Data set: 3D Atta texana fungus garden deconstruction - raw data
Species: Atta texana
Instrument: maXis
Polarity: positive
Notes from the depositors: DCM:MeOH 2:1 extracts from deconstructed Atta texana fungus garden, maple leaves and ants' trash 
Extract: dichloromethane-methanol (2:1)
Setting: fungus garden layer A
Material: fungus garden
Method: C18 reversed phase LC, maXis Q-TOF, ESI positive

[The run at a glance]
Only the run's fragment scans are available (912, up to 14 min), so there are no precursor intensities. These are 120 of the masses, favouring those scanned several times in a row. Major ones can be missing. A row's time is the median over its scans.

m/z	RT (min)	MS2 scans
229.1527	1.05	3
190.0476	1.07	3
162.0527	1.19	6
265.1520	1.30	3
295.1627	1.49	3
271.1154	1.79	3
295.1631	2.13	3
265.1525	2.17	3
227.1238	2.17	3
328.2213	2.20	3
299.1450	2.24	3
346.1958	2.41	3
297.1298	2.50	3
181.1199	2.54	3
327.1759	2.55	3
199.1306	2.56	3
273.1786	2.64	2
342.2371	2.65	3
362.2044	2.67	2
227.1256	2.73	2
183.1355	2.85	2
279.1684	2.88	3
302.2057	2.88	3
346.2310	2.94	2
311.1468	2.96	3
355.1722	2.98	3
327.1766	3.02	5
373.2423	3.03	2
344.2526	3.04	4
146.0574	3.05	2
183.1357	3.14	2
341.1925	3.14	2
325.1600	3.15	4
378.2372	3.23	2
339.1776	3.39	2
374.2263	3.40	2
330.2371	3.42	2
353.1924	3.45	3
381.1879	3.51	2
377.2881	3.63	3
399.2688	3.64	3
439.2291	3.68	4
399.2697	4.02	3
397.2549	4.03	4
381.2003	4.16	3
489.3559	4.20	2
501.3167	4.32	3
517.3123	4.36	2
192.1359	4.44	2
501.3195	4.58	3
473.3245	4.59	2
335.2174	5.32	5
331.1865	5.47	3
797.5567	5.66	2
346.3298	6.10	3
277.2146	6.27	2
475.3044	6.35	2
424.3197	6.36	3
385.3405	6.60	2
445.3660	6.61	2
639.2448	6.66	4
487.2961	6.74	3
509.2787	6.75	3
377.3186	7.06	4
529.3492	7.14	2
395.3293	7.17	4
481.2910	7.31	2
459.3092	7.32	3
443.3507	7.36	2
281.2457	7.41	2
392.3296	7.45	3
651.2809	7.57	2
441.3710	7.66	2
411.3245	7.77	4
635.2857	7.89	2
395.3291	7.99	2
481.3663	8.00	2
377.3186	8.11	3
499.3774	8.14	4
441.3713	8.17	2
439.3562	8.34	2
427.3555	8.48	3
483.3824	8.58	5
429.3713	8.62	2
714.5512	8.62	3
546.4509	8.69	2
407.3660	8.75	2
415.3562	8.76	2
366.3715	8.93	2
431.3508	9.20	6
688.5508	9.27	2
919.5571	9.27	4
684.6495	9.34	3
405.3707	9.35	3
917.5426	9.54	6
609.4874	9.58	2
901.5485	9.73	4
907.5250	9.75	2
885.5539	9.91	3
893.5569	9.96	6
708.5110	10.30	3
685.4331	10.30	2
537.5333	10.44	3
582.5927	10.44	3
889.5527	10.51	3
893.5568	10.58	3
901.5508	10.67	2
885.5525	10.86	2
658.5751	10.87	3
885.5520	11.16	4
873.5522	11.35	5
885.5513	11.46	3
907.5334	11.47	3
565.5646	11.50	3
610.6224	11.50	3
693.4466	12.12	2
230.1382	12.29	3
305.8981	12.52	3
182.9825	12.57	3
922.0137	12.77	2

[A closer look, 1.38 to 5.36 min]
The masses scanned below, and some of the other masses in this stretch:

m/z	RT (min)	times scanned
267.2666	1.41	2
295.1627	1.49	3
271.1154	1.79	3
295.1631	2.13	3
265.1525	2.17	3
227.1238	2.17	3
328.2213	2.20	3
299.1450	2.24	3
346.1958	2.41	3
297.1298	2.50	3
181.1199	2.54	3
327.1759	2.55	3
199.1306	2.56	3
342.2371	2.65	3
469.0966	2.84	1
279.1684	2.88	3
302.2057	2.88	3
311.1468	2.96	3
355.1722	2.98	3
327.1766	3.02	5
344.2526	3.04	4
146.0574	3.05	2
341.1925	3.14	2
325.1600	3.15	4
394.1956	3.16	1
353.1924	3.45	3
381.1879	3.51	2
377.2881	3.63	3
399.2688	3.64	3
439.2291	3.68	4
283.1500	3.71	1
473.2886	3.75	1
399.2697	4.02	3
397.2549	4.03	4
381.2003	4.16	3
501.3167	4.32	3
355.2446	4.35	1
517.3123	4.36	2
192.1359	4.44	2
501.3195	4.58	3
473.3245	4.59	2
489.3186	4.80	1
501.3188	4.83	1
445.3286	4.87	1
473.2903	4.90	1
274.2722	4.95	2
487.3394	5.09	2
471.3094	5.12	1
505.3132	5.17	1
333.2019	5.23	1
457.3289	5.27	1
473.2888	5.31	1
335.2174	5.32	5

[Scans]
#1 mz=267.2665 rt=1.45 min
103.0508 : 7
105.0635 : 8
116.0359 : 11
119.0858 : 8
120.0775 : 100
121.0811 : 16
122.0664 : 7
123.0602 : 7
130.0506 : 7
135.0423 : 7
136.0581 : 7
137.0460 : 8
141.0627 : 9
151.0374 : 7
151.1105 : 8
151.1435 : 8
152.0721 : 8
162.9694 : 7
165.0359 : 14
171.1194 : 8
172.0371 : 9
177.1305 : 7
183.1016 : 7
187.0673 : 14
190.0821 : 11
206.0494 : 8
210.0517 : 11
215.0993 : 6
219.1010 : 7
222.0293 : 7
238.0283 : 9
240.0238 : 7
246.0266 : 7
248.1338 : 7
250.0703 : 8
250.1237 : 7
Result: Not annotated.

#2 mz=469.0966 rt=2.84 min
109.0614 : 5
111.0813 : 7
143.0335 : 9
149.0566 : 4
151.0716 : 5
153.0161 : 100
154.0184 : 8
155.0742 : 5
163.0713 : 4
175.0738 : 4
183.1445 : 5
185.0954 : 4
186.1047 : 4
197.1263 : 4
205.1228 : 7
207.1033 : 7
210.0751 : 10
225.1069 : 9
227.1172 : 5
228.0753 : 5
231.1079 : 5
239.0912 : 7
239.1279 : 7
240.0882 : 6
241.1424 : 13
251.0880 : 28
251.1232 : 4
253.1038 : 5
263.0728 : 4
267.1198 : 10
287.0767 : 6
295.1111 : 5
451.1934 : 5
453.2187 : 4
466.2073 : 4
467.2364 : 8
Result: Composition C20H21O13+; not identified further. Much of the strong signal is not assigned to this ion.

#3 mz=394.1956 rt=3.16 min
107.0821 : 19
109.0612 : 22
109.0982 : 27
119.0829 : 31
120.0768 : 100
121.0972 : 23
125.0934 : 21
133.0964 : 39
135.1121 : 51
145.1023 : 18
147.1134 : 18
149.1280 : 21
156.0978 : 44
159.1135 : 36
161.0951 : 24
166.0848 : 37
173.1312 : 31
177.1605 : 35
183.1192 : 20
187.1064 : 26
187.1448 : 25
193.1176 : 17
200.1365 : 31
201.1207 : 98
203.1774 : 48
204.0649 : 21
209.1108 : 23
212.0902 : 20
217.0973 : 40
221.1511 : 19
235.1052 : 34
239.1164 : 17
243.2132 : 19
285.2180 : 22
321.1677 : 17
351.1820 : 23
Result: C19H28N3O6+; most likely C19H27N3O6 as [M+H]+. No structure assigned. This scan alone may not settle the call.
Assigned peaks: 221.1511 C12H19N3O+•; 217.0973 C12H13N2O2+ (C7H15NO4 lost); 204.0649 C11H10NO3+ (C8H18N2O3 lost); 193.1176 C7H17N2O4+; 187.1448 C9H19N2O2+; 177.1605 C8H21N2O2+; 161.0951 C11H13O+; 159.1135 C7H15N2O2+; 149.1280 C6H17N2O2+; 147.1134 C6H15N2O2+; 135.1121 C5H15N2O2+; 133.0964 C5H13N2O2+; 121.0972 C4H13N2O2+; 120.0768 C3H10N3O2+; 109.0612 C2H9N2O3+; 107.0821 C3H11N2O2+

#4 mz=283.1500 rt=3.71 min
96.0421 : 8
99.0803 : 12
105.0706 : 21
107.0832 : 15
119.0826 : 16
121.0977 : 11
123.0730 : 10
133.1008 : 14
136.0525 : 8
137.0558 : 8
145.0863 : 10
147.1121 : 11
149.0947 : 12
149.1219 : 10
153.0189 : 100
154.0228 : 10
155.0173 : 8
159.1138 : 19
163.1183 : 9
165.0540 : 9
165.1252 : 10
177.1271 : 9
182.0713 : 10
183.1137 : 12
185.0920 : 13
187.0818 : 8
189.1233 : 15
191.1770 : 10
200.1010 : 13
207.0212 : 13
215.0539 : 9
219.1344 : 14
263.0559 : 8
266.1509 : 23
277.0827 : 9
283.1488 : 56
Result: Mass differences fit CH2O2 + H2O to 219.1344, C6H10O5 to 121.0977. Fragments with one fitting formula: 147.1121 C6H15N2O2+, 145.0863 C7H13O3+, 133.1008 C10H13+, 105.0706 C8H9+.

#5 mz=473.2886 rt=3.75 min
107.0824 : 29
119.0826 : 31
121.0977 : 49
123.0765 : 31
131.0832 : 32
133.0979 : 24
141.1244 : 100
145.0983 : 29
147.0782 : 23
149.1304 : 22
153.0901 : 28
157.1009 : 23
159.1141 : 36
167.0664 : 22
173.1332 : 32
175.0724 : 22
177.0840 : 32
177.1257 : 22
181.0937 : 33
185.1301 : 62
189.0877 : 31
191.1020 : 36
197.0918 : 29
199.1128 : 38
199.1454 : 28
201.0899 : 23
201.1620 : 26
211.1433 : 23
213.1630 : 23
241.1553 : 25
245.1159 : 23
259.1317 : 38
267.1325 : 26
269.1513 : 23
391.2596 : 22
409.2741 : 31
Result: Mass differences fit CH2O2 + H2O to 409.2741. Fragments with one fitting formula: 173.1332 C13H17+, 157.1009 C12H13+.

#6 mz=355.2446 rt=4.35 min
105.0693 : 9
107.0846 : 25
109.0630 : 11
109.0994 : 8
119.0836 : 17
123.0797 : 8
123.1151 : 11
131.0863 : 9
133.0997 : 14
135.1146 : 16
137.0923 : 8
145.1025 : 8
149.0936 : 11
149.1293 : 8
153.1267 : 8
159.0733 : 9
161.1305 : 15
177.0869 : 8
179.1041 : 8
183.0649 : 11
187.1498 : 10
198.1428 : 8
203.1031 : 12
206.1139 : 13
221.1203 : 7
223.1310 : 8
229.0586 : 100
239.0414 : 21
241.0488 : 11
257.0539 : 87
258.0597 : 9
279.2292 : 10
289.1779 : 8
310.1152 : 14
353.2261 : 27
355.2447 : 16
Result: Best ion formula, uncertain: C18H36NaO5+. Another ion of the same compound would help confirm this. Much of the strong signal is not assigned to this ion.

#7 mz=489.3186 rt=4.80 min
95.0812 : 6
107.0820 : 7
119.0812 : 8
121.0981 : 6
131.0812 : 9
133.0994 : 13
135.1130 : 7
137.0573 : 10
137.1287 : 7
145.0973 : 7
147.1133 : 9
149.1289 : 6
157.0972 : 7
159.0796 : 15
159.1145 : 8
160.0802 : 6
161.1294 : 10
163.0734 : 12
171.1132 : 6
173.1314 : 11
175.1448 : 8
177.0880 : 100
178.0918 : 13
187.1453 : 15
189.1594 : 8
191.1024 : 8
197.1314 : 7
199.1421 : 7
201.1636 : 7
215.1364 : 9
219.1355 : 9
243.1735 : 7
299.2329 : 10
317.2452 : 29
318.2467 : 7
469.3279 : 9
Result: Best ion formula, uncertain: C29H45O6+. This scan alone may not settle the call. Much of the strong signal is not assigned to this ion.

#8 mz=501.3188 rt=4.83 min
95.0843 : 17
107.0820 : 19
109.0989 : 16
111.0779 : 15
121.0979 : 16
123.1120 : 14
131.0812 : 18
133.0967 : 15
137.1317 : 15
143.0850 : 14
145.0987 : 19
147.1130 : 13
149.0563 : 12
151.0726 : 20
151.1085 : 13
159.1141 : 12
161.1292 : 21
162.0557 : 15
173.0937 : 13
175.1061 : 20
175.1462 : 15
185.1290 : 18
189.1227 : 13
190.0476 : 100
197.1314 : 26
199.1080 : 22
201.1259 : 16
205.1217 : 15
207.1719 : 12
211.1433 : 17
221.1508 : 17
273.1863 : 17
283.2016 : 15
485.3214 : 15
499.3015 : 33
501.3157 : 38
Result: Composition C30H45O6+; not identified further. This scan alone may not settle the call. Much of the strong signal is not assigned to this ion.

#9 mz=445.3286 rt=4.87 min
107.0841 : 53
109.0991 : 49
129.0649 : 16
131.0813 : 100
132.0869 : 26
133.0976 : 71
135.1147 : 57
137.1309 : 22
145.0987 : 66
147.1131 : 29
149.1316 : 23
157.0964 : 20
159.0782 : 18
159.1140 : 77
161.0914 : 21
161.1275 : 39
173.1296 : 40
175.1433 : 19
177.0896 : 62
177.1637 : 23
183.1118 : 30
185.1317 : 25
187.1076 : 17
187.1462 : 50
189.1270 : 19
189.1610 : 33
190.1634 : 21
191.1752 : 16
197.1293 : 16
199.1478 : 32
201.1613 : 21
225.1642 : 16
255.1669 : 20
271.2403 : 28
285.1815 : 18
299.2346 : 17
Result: Composition C28H45O4+; not identified further. This scan alone may not settle the call. Much of the strong signal is not assigned to this ion.

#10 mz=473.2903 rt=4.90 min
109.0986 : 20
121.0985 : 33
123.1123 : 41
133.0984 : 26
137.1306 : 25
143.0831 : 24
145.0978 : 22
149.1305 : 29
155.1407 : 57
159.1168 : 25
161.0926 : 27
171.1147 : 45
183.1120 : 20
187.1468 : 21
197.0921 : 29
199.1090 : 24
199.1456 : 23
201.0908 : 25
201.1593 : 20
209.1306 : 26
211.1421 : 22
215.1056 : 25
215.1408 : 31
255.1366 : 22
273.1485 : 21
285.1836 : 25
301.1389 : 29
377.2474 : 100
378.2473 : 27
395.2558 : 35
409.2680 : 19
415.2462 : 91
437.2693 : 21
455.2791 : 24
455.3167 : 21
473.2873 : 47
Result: Best ion formula, uncertain: C28H41O6+. Much of the strong signal is not assigned to this ion.

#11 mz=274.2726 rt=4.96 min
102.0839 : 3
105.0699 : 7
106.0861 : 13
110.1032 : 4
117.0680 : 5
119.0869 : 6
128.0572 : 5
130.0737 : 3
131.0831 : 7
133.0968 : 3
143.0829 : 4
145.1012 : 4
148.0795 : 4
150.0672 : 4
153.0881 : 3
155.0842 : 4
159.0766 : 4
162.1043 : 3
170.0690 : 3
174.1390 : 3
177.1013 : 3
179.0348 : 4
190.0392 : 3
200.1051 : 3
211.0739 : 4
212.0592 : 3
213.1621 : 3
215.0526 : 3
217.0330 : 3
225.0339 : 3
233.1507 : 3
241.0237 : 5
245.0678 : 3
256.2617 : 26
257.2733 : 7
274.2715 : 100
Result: Mass differences fit H2O to 256.2617. Fragments with one fitting formula: 106.0861 C4H12NO2+.

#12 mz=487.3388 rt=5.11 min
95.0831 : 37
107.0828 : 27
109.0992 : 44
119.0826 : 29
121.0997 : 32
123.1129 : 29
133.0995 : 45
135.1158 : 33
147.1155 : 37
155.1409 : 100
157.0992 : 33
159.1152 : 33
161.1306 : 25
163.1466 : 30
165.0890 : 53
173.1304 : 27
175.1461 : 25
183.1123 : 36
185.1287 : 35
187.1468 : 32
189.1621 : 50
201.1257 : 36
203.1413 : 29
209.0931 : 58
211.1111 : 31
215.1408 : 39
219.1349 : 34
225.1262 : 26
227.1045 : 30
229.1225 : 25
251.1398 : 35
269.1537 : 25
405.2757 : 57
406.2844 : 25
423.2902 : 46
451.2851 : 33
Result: Best ion formula, uncertain: C30H47O5+. This scan alone may not settle the call. Much of the strong signal is not assigned to this ion.

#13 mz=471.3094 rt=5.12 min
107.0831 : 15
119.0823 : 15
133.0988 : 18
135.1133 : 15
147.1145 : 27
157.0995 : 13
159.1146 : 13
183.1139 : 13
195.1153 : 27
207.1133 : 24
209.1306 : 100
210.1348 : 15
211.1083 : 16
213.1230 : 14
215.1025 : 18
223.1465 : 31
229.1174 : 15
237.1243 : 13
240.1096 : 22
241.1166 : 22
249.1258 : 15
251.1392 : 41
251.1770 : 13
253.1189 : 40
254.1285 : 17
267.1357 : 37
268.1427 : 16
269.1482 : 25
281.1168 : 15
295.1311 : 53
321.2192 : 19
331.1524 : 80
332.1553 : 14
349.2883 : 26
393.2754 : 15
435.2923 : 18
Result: Composition C29H43O5+; not identified further. This scan alone may not settle the call. Much of the strong signal is not assigned to this ion.

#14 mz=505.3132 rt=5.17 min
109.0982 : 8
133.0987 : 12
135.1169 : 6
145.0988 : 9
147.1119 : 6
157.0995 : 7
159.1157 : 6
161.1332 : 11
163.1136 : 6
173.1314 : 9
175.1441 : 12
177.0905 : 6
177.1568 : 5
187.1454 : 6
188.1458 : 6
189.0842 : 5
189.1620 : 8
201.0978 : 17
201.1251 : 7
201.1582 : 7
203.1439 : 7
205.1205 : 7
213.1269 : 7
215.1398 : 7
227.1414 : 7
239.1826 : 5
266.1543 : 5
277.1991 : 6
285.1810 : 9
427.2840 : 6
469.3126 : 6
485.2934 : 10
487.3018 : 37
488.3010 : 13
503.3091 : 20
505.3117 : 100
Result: Best ion formula, uncertain: C27H46NaO7+.
Assigned peaks: 487.3018 C27H44NaO6+ (H2O lost); 427.2840 C27H39O4+; 285.1810 C17H26NaO2+; 227.1414 C14H20NaO+; 215.1398 C13H20NaO+; 213.1269 C15H17O+; 205.1205 C11H18NaO2+; 203.1439 C14H19O+; 201.1251 C12H18NaO+; 177.0905 C11H13O2+; 173.1314 C13H17+; 161.1332 C12H17+; 159.1157 C12H15+; 135.1169 C10H15+

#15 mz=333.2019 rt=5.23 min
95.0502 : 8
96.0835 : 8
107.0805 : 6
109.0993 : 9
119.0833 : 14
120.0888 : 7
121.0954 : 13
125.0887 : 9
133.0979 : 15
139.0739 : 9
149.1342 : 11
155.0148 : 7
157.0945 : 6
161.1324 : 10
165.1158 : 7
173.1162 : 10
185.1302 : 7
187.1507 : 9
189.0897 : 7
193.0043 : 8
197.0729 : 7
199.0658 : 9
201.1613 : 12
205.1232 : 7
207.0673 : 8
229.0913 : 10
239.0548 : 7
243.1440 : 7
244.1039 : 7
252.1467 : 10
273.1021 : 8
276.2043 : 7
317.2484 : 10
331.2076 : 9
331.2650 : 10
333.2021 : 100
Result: Best ion formula, uncertain: C18H30NaO4+. This scan alone may not settle the call.

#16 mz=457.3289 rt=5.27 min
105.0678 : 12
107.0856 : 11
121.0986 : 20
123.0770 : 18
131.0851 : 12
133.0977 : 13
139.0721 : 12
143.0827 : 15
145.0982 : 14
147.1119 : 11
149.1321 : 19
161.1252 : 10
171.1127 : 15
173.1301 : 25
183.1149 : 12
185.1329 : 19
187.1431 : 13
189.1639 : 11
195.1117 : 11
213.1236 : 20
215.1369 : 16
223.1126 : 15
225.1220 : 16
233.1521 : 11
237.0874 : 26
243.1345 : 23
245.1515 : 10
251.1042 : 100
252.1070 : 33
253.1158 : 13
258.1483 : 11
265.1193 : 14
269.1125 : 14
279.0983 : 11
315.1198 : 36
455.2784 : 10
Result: Best ion formula, uncertain: C29H45O4+. This scan alone may not settle the call. Much of the strong signal is not assigned to this ion.

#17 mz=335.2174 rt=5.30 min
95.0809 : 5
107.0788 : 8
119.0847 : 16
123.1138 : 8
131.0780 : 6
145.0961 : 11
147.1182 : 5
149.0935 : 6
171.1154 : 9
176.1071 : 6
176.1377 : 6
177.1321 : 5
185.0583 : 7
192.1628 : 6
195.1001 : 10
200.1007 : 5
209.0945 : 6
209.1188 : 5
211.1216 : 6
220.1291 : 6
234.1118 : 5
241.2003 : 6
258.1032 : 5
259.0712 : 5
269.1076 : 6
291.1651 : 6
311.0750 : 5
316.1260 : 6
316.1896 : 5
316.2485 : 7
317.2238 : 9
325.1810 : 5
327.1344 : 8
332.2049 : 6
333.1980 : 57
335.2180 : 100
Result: Best ion formula, uncertain: C18H32NaO4+. This scan alone may not settle the call.

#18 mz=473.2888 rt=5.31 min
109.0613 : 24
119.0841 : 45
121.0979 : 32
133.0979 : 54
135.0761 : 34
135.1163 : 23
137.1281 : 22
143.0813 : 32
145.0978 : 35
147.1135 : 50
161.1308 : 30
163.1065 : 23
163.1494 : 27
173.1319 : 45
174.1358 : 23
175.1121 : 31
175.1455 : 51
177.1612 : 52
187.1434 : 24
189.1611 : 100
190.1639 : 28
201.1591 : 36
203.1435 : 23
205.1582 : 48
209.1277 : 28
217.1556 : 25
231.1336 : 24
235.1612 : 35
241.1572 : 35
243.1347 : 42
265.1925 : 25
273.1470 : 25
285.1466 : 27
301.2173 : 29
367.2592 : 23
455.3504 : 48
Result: Best ion formula, uncertain: C28H41O6+. This scan alone may not settle the call. Much of the strong signal is not assigned to this ion.

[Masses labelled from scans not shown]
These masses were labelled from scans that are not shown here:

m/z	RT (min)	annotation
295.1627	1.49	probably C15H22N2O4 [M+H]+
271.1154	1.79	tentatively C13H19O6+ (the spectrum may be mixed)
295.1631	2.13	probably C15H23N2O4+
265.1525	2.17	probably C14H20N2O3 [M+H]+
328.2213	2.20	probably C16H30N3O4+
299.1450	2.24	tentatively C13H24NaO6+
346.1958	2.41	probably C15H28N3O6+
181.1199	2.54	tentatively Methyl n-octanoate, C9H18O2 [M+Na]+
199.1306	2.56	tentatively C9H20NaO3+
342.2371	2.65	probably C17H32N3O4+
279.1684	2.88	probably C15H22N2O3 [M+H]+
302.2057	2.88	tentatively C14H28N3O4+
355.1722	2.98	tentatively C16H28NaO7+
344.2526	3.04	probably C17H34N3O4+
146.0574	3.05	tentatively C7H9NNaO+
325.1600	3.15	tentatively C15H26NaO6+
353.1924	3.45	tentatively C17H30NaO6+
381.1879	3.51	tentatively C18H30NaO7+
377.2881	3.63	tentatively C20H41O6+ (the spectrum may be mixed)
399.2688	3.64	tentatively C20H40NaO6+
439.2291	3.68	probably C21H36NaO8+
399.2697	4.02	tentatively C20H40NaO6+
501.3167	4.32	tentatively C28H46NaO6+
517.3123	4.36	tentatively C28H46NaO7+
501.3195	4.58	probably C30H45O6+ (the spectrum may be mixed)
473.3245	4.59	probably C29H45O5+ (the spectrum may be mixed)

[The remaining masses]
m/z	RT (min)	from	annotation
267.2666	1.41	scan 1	not assigned
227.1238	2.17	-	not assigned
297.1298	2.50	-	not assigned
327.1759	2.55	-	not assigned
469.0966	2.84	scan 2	probably C20H21O13+ (the spectrum may be mixed)
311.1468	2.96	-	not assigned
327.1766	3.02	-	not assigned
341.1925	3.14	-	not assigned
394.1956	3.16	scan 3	probably C19H27N3O6 [M+H]+
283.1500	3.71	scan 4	not assigned
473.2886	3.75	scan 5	not assigned
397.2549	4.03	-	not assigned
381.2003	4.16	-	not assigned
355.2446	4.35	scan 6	tentatively C18H36NaO5+ (the spectrum may be mixed)
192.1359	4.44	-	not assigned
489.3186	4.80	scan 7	tentatively C29H45O6+ (the spectrum may be mixed)
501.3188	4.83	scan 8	probably C30H45O6+ (the spectrum may be mixed)
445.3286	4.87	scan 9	probably C28H45O4+ (the spectrum may be mixed)
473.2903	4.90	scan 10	tentatively C28H41O6+ (the spectrum may be mixed)
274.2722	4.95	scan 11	not assigned
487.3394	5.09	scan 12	tentatively C30H47O5+ (the spectrum may be mixed)
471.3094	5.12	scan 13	probably C29H43O5+ (the spectrum may be mixed)
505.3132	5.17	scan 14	tentatively C27H46NaO7+
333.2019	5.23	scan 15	tentatively C18H30NaO4+
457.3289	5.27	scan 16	tentatively C29H45O4+ (the spectrum may be mixed)
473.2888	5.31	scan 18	tentatively C28H41O6+ (the spectrum may be mixed)
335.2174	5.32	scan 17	tentatively C18H32NaO4+